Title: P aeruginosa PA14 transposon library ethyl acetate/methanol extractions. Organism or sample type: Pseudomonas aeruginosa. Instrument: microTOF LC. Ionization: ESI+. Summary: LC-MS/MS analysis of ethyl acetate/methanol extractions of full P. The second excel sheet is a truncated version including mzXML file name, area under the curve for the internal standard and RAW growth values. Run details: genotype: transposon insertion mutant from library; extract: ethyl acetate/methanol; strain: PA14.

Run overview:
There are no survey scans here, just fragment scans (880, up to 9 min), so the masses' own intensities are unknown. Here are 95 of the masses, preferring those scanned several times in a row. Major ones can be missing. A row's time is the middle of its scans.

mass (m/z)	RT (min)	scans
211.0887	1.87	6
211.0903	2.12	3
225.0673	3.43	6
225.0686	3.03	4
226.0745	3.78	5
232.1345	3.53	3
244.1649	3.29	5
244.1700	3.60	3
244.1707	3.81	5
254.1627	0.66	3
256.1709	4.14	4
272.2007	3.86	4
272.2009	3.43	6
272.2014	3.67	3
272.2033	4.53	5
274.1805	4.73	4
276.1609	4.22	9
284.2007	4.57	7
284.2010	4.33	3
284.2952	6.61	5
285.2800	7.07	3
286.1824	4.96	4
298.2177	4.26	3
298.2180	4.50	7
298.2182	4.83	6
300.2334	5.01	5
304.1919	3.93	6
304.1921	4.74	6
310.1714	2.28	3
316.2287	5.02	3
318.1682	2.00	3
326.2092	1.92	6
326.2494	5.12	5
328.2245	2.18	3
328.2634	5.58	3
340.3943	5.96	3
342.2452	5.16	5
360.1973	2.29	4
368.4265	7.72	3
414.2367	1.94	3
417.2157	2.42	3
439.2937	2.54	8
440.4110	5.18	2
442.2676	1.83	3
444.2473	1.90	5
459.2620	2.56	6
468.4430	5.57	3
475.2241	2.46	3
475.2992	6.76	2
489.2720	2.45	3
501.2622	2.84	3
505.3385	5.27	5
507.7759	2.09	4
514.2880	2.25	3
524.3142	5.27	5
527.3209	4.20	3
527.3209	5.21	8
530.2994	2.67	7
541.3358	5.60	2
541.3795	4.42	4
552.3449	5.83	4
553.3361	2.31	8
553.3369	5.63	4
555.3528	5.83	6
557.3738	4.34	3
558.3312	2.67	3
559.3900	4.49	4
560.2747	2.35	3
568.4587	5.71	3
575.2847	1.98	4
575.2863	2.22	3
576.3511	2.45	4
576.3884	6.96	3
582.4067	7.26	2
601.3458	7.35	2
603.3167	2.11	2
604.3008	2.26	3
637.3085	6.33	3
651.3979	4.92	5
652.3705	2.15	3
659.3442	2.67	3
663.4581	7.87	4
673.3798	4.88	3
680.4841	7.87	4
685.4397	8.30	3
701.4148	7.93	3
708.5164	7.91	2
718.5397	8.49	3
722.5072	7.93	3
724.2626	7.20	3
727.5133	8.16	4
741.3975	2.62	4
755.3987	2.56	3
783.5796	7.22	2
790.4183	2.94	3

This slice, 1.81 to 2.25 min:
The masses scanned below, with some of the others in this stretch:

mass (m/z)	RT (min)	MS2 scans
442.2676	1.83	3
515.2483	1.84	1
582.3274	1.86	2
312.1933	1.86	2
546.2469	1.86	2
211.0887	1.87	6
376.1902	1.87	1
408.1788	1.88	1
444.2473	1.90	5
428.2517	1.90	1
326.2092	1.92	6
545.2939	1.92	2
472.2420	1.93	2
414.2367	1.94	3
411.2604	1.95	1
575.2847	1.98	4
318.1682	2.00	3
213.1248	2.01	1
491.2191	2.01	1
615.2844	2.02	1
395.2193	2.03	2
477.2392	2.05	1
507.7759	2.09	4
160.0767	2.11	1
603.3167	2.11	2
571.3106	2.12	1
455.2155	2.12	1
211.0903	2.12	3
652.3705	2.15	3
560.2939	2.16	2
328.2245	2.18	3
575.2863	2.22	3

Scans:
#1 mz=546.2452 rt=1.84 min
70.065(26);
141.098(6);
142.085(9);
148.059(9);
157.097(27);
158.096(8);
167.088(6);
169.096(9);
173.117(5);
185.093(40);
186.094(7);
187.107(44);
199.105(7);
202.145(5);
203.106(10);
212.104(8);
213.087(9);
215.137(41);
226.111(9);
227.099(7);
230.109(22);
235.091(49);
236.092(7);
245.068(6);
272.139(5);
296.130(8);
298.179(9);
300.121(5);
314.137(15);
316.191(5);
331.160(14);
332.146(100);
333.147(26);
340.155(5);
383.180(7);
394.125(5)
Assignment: C22H36N5O11+; most likely C22H35N5O11 as [M+H]+. No structure assigned. This scan alone may not settle the call.
Chance of each structure for C22H35N5O11 [M+H]+:
CC(C)C(NC(=O)C(N)CC(=O)O)C(=O)N1CCCC1C(=O)NC(CO)C(=O)NC(CCC(=O)O)C(=O)O (in silico): 0.19
none of these: 0.81
Fragment ions:
m/z 340.155 C20H22NO4+
m/z 316.191 C19H26NO3+
m/z 314.137 C13H20N3O6+
m/z 296.130 C18H18NO3+
m/z 272.139 C15H18N3O2+
m/z 235.091 C8H15N2O6+
m/z 227.099 C5H15N4O6+
m/z 226.111 C12H12N5+
m/z 213.087 C9H13N2O4+
m/z 212.104 C9H14N3O3+
m/z 203.106 C13H15O2+
m/z 202.145 C10H20NO3+
m/z 187.107 C8H15N2O3+
m/z 185.093 C8H13N2O3+
m/z 173.117 C9H17O3+
m/z 158.096 C11H12N+
m/z 157.097 C7H13N2O2+
m/z 142.085 C7H12NO2+
m/z 70.065 C4H8N+

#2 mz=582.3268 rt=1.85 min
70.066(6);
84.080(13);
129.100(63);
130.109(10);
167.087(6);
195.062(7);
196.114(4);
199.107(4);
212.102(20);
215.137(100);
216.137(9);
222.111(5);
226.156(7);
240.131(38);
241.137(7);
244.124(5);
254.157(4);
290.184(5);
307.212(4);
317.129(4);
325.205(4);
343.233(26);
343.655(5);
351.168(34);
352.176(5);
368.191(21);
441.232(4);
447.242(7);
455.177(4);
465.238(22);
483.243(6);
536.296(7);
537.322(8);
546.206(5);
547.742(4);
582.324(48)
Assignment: C26H44N7O8+; most likely C26H43N7O8 as [M+H]+. No structure assigned.
Chance of each structure for C26H43N7O8 [M+H]+:
CC(C)C(NC(=O)C1CCCN1C(=O)C(CCCCN)NC(=O)C(CCC(N)=O)NC(=O)C1CCC(=O)N1)C(=O)O (in silico): 0.17
none of these: 0.83
Fragment ions:
m/z 582.324 C26H44N7O8+ (precursor)
m/z 483.243 C22H35N4O8+ loss of C4H9N3
m/z 465.238 C22H33N4O7+
m/z 441.232 C20H33N4O7+
m/z 351.168 C16H23N4O5+
m/z 244.124 C5H18N5O6+
m/z 240.131 C6H18N5O5+
m/z 226.156 C11H20N3O2+
m/z 212.102 C9H14N3O3+
m/z 199.107 C9H15N2O3+
m/z 84.080 C5H10N+
m/z 70.066 C4H8N+

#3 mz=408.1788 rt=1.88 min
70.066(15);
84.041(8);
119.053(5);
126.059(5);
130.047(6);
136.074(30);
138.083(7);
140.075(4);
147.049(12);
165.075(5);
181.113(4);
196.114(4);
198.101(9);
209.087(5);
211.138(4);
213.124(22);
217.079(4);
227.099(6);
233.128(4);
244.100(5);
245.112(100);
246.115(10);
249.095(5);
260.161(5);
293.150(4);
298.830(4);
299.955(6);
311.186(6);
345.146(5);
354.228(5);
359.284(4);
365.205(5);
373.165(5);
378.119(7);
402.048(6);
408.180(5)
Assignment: Ion formula probably C19H26N3O7+.
Chance of each structure for C19H25N3O7 [M+H]+:
Tyr-Pro-Glu, NC(Cc1ccc(O)cc1)C(=O)N1CCCC1C(=O)NC(CCC(=O)O)C(=O)O: 0.31
Tyr-Glu-Pro, NC(Cc1ccc(O)cc1)C(=O)NC(CCC(=O)O)C(=O)N1CCCC1C(=O)O: 0.04
none of these: 0.65
Fragment ions:
m/z 408.180 C19H26N3O7+ (precursor)
m/z 345.146 C18H21N2O5+ loss of CH5NO2
m/z 293.150 C15H21N2O4+
m/z 260.161 C11H22N3O4+
m/z 249.095 C10H17O7+
m/z 245.112 C10H17N2O5+
m/z 233.128 C13H17N2O2+
m/z 213.124 C10H17N2O3+
m/z 198.101 C12H12N3+
m/z 165.075 C6H13O5+
m/z 70.066 C4H8N+

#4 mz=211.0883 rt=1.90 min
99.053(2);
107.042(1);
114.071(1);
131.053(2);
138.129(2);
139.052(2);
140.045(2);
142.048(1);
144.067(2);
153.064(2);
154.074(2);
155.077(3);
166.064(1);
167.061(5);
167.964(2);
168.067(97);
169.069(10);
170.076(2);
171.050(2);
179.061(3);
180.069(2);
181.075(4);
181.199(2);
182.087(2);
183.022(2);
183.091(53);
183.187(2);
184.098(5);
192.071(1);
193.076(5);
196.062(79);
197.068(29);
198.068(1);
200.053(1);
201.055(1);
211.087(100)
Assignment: [M+H]+ of C13H10N2O, probably Pyocyanin, C[n+]1c2ccccc2nc2c([O-])cccc21.
Chance of each structure for C13H10N2O [M+H]+:
Pyocyanin, C[n+]1c2ccccc2nc2c([O-])cccc21: 0.89
none of these: 0.11
Fragment ions:
m/z 211.087 C13H11N2O+ (precursor)
m/z 193.076 C13H9N2+ loss of H2O
m/z 183.091 C12H11N2+ loss of CO
m/z 181.075 C12H9N2+ loss of CH2O
m/z 167.061 C11H7N2+ loss of C2H4O

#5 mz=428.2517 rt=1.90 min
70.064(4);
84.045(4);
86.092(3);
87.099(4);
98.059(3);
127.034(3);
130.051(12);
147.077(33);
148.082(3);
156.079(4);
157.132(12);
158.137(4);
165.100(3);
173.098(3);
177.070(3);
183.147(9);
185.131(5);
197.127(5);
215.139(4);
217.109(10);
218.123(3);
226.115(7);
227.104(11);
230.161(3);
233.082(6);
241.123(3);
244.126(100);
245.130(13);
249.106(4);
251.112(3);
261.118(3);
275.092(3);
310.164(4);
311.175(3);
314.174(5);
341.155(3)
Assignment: C19H34N5O6+; most likely C19H33N5O6 as [M+H]+. No structure assigned. Class: Polypeptides. This scan alone may not settle the call.
Chance of each structure for C19H33N5O6 [M+H]+:
CCC(C)C(NC(=O)C(C)N)C(=O)N1CCCC1C(=O)NC(CCC(N)=O)C(=O)O (in silico): 0.11
CC(C)CC(NC(=O)C(C)N)C(=O)N1CCCC1C(=O)NC(CCC(N)=O)C(=O)O (in silico): 0.07
none of these: 0.82
Fragment ions:
m/z 227.104 C10H15N2O4+
m/z 226.115 C5H16N5O5+
m/z 215.139 C10H19N2O3+
m/z 197.127 C10H17N2O2+
m/z 185.131 C14H17+
m/z 147.077 C5H11N2O3+
m/z 130.051 C5H8NO3+
m/z 84.045 C4H6NO+

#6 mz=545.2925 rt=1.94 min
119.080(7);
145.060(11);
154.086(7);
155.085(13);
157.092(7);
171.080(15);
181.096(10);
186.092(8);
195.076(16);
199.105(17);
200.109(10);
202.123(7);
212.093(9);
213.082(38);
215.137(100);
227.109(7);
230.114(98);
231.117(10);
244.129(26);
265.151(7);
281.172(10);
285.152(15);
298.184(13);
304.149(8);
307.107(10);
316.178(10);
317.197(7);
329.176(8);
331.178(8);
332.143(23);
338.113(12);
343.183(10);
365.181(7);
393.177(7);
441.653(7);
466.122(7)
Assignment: C23H41N6O9+; most likely C23H40N6O9 as [M+H]+. No structure assigned. Class: Carboxylic acids and derivatives. This scan alone may not settle the call.
Chance of each structure for C23H40N6O9 [M+H]+:
CC(C)C(NC(=O)C1CCCN1C(=O)C(NC(=O)C(CCC(N)=O)NC(=O)C(N)C(C)O)C(C)O)C(=O)O (in silico): 0.19
none of these: 0.81
Fragment ions:
m/z 316.178 C15H26NO6+
m/z 265.151 C9H21N4O5+
m/z 244.129 C10H18N3O4+
m/z 230.114 C9H16N3O4+
m/z 213.082 C4H13N4O6+
m/z 202.123 C13H16NO+
m/z 200.109 C13H14NO+
m/z 199.105 C4H15N4O5+
m/z 195.076 C9H11N2O3+
m/z 186.092 C12H12NO+
m/z 181.096 C9H13N2O2+
m/z 171.080 C12H11O+
m/z 155.085 C12H11+
m/z 154.086 C8H12NO2+
m/z 145.060 C5H9N2O3+

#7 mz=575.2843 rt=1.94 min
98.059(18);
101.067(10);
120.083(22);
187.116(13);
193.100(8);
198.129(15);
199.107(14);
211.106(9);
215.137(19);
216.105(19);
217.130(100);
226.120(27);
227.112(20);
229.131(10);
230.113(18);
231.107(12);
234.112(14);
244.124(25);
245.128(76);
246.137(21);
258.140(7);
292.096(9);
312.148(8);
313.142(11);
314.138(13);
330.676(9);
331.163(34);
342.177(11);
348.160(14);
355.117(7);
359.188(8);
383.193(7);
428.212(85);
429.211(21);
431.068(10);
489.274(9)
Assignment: [M+H]+ of C27H38N6O8; probably NC(=O)CCC(NC(=O)C1CCCN1C(=O)C1CCCN1C(=O)C(N)Cc1ccccc1)C(=O)NC(CO)C(=O)O or a near isomer. Class: Polypeptides.
Fragment ions:
m/z 489.274 C25H37N4O6+ loss of C2H2N2O2
m/z 348.160 C22H22NO3+
m/z 342.177 C14H24N5O5+
m/z 258.140 C6H20N5O6+
m/z 246.137 C12H16N5O+
m/z 245.128 C14H17N2O2+
m/z 244.124 C5H18N5O6+
m/z 234.112 C13H16NO3+
m/z 230.113 C9H16N3O4+
m/z 217.130 C8H17N4O3+
m/z 199.107 C9H15N2O3+
m/z 198.129 C14H16N+
m/z 193.100 C15H13+
m/z 120.083 C8H10N+
m/z 98.059 C5H8NO+

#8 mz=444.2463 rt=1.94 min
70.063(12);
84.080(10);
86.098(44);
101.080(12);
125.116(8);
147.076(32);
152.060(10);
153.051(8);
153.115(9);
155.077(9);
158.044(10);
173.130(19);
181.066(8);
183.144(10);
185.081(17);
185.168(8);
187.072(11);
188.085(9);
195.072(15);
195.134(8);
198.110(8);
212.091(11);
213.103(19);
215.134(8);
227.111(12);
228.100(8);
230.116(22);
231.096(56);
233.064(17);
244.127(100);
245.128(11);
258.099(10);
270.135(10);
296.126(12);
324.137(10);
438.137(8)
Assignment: C19H34N5O7+; most likely C19H33N5O7 as [M+H]+. No structure assigned. This scan alone may not settle the call.
Chance of each structure for C19H33N5O7 [M+H]+:
CC(C)C(NC(=O)C(N)C(C)O)C(=O)N1CCCC1C(=O)NC(CCC(N)=O)C(=O)O (in silico): 0.07
CCC(C)C(NC(=O)C(N)CO)C(=O)N1CCCC1C(=O)NC(CCC(N)=O)C(=O)O (in silico): 0.05
none of these: 0.88
Fragment ions:
m/z 270.135 C13H20NO5+
m/z 258.099 C11H16NO6+
m/z 233.064 C9H13O7+
m/z 230.116 C14H16NO2+
m/z 227.111 C8H19O7+
m/z 213.103 C13H13N2O+
m/z 195.134 C7H19N2O4+
m/z 195.072 C4H11N4O5+
m/z 187.072 C7H11N2O4+
m/z 181.066 C13H9O+
m/z 173.130 C8H17N2O2+
m/z 158.044 C6H8NO4+
m/z 153.051 C3H9N2O5+
m/z 147.076 C5H11N2O3+
m/z 86.098 C5H12N+
m/z 84.080 C5H10N+

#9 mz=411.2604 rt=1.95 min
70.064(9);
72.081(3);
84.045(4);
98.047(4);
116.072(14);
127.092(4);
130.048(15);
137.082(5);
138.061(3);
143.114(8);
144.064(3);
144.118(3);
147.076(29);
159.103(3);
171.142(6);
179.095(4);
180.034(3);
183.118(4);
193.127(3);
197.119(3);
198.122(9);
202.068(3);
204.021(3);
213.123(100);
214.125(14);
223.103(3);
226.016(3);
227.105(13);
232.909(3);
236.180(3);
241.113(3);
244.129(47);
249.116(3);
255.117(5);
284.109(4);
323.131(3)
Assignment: Ion formula probably C20H35N4O5+. This scan alone may not settle the call.
Chance of each structure for C20H34N4O5 [M+H]+:
CC(C)C(N)C(=O)NC(C(=O)N1CCCC1C(=O)N1CCCC1C(=O)O)C(C)C: 0.37
none of these: 0.63
Fragment ions:
m/z 244.129 C10H18N3O4+
m/z 227.105 C10H15N2O4+
m/z 213.123 C10H17N2O3+
m/z 198.122 C9H16N3O2+
m/z 183.118 C14H15+
m/z 147.076 C5H11N2O3+
m/z 116.072 C5H10NO2+
m/z 70.064 C4H8N+

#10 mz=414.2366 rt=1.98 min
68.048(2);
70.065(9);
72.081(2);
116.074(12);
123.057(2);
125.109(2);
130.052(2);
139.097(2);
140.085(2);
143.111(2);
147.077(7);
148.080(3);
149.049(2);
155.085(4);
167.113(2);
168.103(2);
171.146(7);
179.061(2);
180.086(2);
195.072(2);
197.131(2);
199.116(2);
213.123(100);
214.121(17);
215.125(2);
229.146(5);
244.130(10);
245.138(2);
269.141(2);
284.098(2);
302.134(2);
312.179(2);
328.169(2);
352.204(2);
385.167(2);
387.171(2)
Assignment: C18H32N5O6+; most likely C18H31N5O6 as [M+H]+. No structure assigned. This scan alone may not settle the call.
Fragment ions:
m/z 244.130 C10H18N3O4+
m/z 214.121 C14H16NO+
m/z 213.123 C10H17N2O3+
m/z 147.077 C5H11N2O3+
m/z 70.065 C4H8N+

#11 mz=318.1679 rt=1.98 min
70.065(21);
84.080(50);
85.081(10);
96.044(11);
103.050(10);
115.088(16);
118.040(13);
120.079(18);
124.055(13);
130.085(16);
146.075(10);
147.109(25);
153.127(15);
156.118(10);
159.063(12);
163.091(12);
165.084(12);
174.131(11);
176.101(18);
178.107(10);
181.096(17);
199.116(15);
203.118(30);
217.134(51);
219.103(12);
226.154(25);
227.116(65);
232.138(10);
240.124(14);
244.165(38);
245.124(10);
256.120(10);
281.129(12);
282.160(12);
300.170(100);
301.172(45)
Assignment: Ion formula probably C18H24NO4+. This scan alone may not settle the call. Some main peaks are unassigned, so the spectrum may be mixed.

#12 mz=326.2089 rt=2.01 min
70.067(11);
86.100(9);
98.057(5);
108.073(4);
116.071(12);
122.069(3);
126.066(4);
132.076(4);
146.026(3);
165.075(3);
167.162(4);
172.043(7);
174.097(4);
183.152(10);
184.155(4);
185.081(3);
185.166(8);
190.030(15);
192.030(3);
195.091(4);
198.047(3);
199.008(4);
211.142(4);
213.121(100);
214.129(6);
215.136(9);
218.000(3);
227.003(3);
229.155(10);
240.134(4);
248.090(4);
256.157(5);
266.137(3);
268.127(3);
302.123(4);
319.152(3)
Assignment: C16H28N3O4+; most likely C16H27N3O4 as [M+H]+. No structure assigned.
Chance of each structure for C16H27N3O4 [M+H]+:
Ile-Pro-Pro, CCC(C)C(N)C(=O)N1CCCC1C(=O)N1CCCC1C(=O)O: 0.31
Leu-Pro-Pro, CC(C)CC(N)C(=O)N1CCCC1C(=O)N1CCCC1C(=O)O: 0.31
none of these: 0.38
Fragment ions:
m/z 229.155 C11H21N2O3+ loss of C5H7NO
m/z 213.121 C10H17N2O3+
m/z 195.091 C13H11N2+
m/z 185.166 C10H21N2O+
m/z 116.071 C5H10NO2+
m/z 70.067 C4H8N+

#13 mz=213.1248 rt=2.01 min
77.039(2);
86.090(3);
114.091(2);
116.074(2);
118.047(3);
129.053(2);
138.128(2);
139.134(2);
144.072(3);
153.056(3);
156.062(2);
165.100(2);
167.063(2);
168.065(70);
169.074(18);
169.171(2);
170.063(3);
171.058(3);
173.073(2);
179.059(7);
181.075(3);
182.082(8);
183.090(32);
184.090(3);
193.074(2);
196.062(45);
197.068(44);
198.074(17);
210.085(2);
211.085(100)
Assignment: Ion formula probably C10H17N2O3+. May be an in-source fragment. Some main peaks are unassigned, so the spectrum may be mixed.

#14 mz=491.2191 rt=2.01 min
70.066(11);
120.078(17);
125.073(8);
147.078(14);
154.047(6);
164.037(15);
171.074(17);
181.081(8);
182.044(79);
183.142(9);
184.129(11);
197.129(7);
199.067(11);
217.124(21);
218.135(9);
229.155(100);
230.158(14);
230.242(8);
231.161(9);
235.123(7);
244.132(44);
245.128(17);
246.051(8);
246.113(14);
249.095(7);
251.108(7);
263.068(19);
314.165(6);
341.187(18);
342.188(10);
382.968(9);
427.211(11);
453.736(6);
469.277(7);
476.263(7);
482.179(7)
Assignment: C20H35N4O8S+; most likely C20H34N4O8S as [M+H]+. No structure assigned. This scan alone may not settle the call.
Fragment ions:
m/z 245.128 C14H17N2O2+
m/z 229.155 C11H21N2O3+
m/z 197.129 C10H17N2O2+
m/z 182.044 C8H8NO4+
m/z 164.037 C5H10NO3S+
m/z 70.066 C4H8N+

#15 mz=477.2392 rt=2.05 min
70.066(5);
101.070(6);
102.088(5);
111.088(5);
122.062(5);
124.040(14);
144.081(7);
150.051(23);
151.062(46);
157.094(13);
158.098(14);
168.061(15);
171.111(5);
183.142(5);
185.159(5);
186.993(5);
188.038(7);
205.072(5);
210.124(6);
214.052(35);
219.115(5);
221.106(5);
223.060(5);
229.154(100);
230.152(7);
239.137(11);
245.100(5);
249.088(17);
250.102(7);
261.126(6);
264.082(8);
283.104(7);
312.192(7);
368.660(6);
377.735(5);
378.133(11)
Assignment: C20H37N4O7S+; most likely C20H36N4O7S as [M+H]+. No structure assigned. This scan alone may not settle the call.
Chance of each structure for C20H36N4O7S [M+H]+:
CCC(C)C(NC(=O)C1CCCN1C(=O)C(CCS(C)=O)NC(=O)C(N)C(C)O)C(=O)O (in silico): 0.07
CC(C)CC(NC(=O)C1CCCN1C(=O)C(CCS(C)=O)NC(=O)C(N)C(C)O)C(=O)O (in silico): 0.03
none of these: 0.90
Fragment ions:
m/z 378.133 C14H24N3O7S+ loss of C6H13N
m/z 264.082 C8H14N3O7+
m/z 229.154 C11H21N2O3+
m/z 210.124 C10H16N3O2+
m/z 188.038 C7H10NO3S+
m/z 171.111 C8H15N2O2+
m/z 168.061 C3H10N3O5+
m/z 158.098 C11H12N+
m/z 151.062 C6H7N4O+
m/z 150.051 C3H8N3O4+
m/z 144.081 C10H10N+
m/z 124.040 C6H6NO2+
m/z 101.070 C4H9N2O+
m/z 70.066 C4H8N+

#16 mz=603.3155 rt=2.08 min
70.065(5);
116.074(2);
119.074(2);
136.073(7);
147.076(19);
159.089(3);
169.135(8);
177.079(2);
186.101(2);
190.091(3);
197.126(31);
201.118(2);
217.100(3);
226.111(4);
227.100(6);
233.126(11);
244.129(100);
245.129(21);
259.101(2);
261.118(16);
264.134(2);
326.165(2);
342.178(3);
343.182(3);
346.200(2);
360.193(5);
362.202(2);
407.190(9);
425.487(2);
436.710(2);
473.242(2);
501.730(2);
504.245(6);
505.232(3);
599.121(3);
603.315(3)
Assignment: [M+H]+ of C29H42N6O8; probably CC(C)C(N)C(=O)N1CCCC1C(=O)NC(Cc1ccc(O)cc1)C(=O)N1CCCC1C(=O)NC(CCC(N)=O)C(=O)O or a near isomer.
Fragment ions:
m/z 603.315 C29H43N6O8+ (precursor)
m/z 504.245 C24H34N5O7+ loss of C5H9NO
m/z 245.129 C14H17N2O2+
m/z 244.129 C10H18N3O4+
m/z 197.126 C5H17N4O4+
m/z 169.135 C9H17N2O+
m/z 147.076 C5H11N2O3+
m/z 136.073 C3H10N3O3+
m/z 70.065 C4H8N+

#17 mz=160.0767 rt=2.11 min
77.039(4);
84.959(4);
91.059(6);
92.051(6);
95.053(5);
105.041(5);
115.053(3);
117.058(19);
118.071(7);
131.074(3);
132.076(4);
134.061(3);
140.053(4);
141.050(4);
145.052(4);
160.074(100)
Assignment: C10H10NO+; most likely C10H9NO as [M+H]+. No structure assigned.
Chance of each structure for C10H9NO [M+H]+:
Hydroxymethylquinoline, Cc1cc(O)c2ccccc2n1: 0.39
1-methyl-2-quinolinone, Cn1c(=O)ccc2ccccc21: 0.09
5H-2-benzazepin-8-ol, Oc1ccc2c(c1)C=NC=CC2: 0.05
none of these: 0.47
Fragment ions:
m/z 160.074 C10H10NO+ (precursor)
m/z 134.061 C8H8NO+ loss of C2H2
m/z 115.053 C9H7+ loss of CH3NO
m/z 92.051 C6H6N+ loss of C4H4O
m/z 77.039 C6H5+ loss of C4H5NO

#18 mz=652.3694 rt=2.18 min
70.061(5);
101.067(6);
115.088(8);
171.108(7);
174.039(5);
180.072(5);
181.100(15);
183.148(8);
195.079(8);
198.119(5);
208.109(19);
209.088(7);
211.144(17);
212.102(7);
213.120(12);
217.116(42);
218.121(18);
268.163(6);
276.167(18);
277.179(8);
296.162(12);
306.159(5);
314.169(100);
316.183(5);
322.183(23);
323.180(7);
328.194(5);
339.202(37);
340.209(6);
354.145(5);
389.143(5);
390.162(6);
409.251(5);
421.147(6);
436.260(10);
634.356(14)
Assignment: C30H50N7O9+; most likely C30H49N7O9 as [M+H]+. No structure assigned.
Chance of each structure for C30H49N7O9 [M+H]+:
CC(C)CC(NC(=O)C1CCCN1C(=O)C(N)CCC(N)=O)C(=O)N1CCCC1C(=O)N1CCCC1C(=O)NC(C(=O)O)C(C)O (in silico): 0.13
none of these: 0.87
Fragment ions:
m/z 634.356 C30H48N7O8+ loss of H2O
m/z 276.167 C10H22N5O4+
m/z 213.120 C5H17N4O5+
m/z 212.102 C9H14N3O3+
m/z 211.144 C11H19N2O2+
m/z 209.088 C5H13N4O5+
m/z 208.109 C10H14N3O2+
m/z 181.100 C14H13+
m/z 115.088 C5H11N2O+

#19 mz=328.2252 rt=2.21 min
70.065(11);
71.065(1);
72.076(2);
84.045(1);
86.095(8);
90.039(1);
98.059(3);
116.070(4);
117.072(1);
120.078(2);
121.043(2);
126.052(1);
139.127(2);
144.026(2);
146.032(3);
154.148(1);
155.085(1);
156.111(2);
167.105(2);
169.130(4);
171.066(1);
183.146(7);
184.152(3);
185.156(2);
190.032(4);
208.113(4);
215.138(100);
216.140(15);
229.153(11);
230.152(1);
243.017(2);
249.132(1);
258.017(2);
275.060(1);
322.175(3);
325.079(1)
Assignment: C16H30N3O4+; most likely C16H29N3O4 as [M+H]+. No structure assigned.
Chance of each structure for C16H29N3O4 [M+H]+:
Ile-Pro-Val, CCC(C)C(N)C(=O)N1CCCC1C(=O)NC(C(=O)O)C(C)C: 0.29
Leu-Pro-Val, CC(C)CC(N)C(=O)N1CCCC1C(=O)NC(C(=O)O)C(C)C: 0.10
CCC(C)C(NC(=O)C1CCCN1C(=O)C(N)C(C)C)C(=O)O: 0.03
none of these: 0.58
Fragment ions:
m/z 229.153 C11H21N2O3+ loss of C5H9NO
m/z 215.138 C10H19N2O3+
m/z 86.095 C5H12N+
m/z 70.065 C4H8N+

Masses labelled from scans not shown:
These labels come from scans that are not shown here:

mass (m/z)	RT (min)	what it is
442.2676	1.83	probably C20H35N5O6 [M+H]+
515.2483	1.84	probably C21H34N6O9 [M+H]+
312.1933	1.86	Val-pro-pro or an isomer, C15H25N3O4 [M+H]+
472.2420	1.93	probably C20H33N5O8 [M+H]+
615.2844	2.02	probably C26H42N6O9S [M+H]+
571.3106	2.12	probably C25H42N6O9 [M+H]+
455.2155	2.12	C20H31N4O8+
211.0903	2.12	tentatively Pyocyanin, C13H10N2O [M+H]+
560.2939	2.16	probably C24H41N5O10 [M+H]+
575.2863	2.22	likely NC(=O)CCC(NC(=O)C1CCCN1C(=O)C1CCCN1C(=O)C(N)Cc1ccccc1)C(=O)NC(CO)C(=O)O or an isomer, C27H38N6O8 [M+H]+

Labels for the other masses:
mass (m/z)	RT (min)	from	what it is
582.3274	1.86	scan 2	probably C26H43N7O8 [M+H]+
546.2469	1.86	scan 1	probably C22H35N5O11 [M+H]+
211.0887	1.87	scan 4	likely Pyocyanin, C13H10N2O [M+H]+
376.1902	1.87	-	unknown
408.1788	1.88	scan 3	tentatively C19H26N3O7+
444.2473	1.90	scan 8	probably C19H33N5O7 [M+H]+
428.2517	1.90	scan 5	probably C19H33N5O6 [M+H]+
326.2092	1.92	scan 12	probably C16H27N3O4 [M+H]+
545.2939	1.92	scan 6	probably C23H40N6O9 [M+H]+
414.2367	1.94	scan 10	probably C18H31N5O6 [M+H]+
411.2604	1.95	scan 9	tentatively C20H35N4O5+
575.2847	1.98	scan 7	likely NC(=O)CCC(NC(=O)C1CCCN1C(=O)C1CCCN1C(=O)C(N)Cc1ccccc1)C(=O)NC(CO)C(=O)O or an isomer, C27H38N6O8 [M+H]+
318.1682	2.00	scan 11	tentatively C18H24NO4+ (the spectrum may be mixed)
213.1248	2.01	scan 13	tentatively C10H17N2O3+ (the spectrum may be mixed)
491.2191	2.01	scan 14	probably C20H34N4O8S [M+H]+
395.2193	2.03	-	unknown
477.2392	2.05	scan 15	probably C20H36N4O7S [M+H]+
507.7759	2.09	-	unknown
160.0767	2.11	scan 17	probably C10H9NO [M+H]+
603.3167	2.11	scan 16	likely CC(C)C(N)C(=O)N1CCCC1C(=O)NC(Cc1ccc(O)cc1)C(=O)N1CCCC1C(=O)NC(CCC(N)=O)C(=O)O or an isomer, C29H42N6O8 [M+H]+
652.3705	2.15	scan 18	probably C30H49N7O9 [M+H]+
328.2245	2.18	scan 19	probably C16H29N3O4 [M+H]+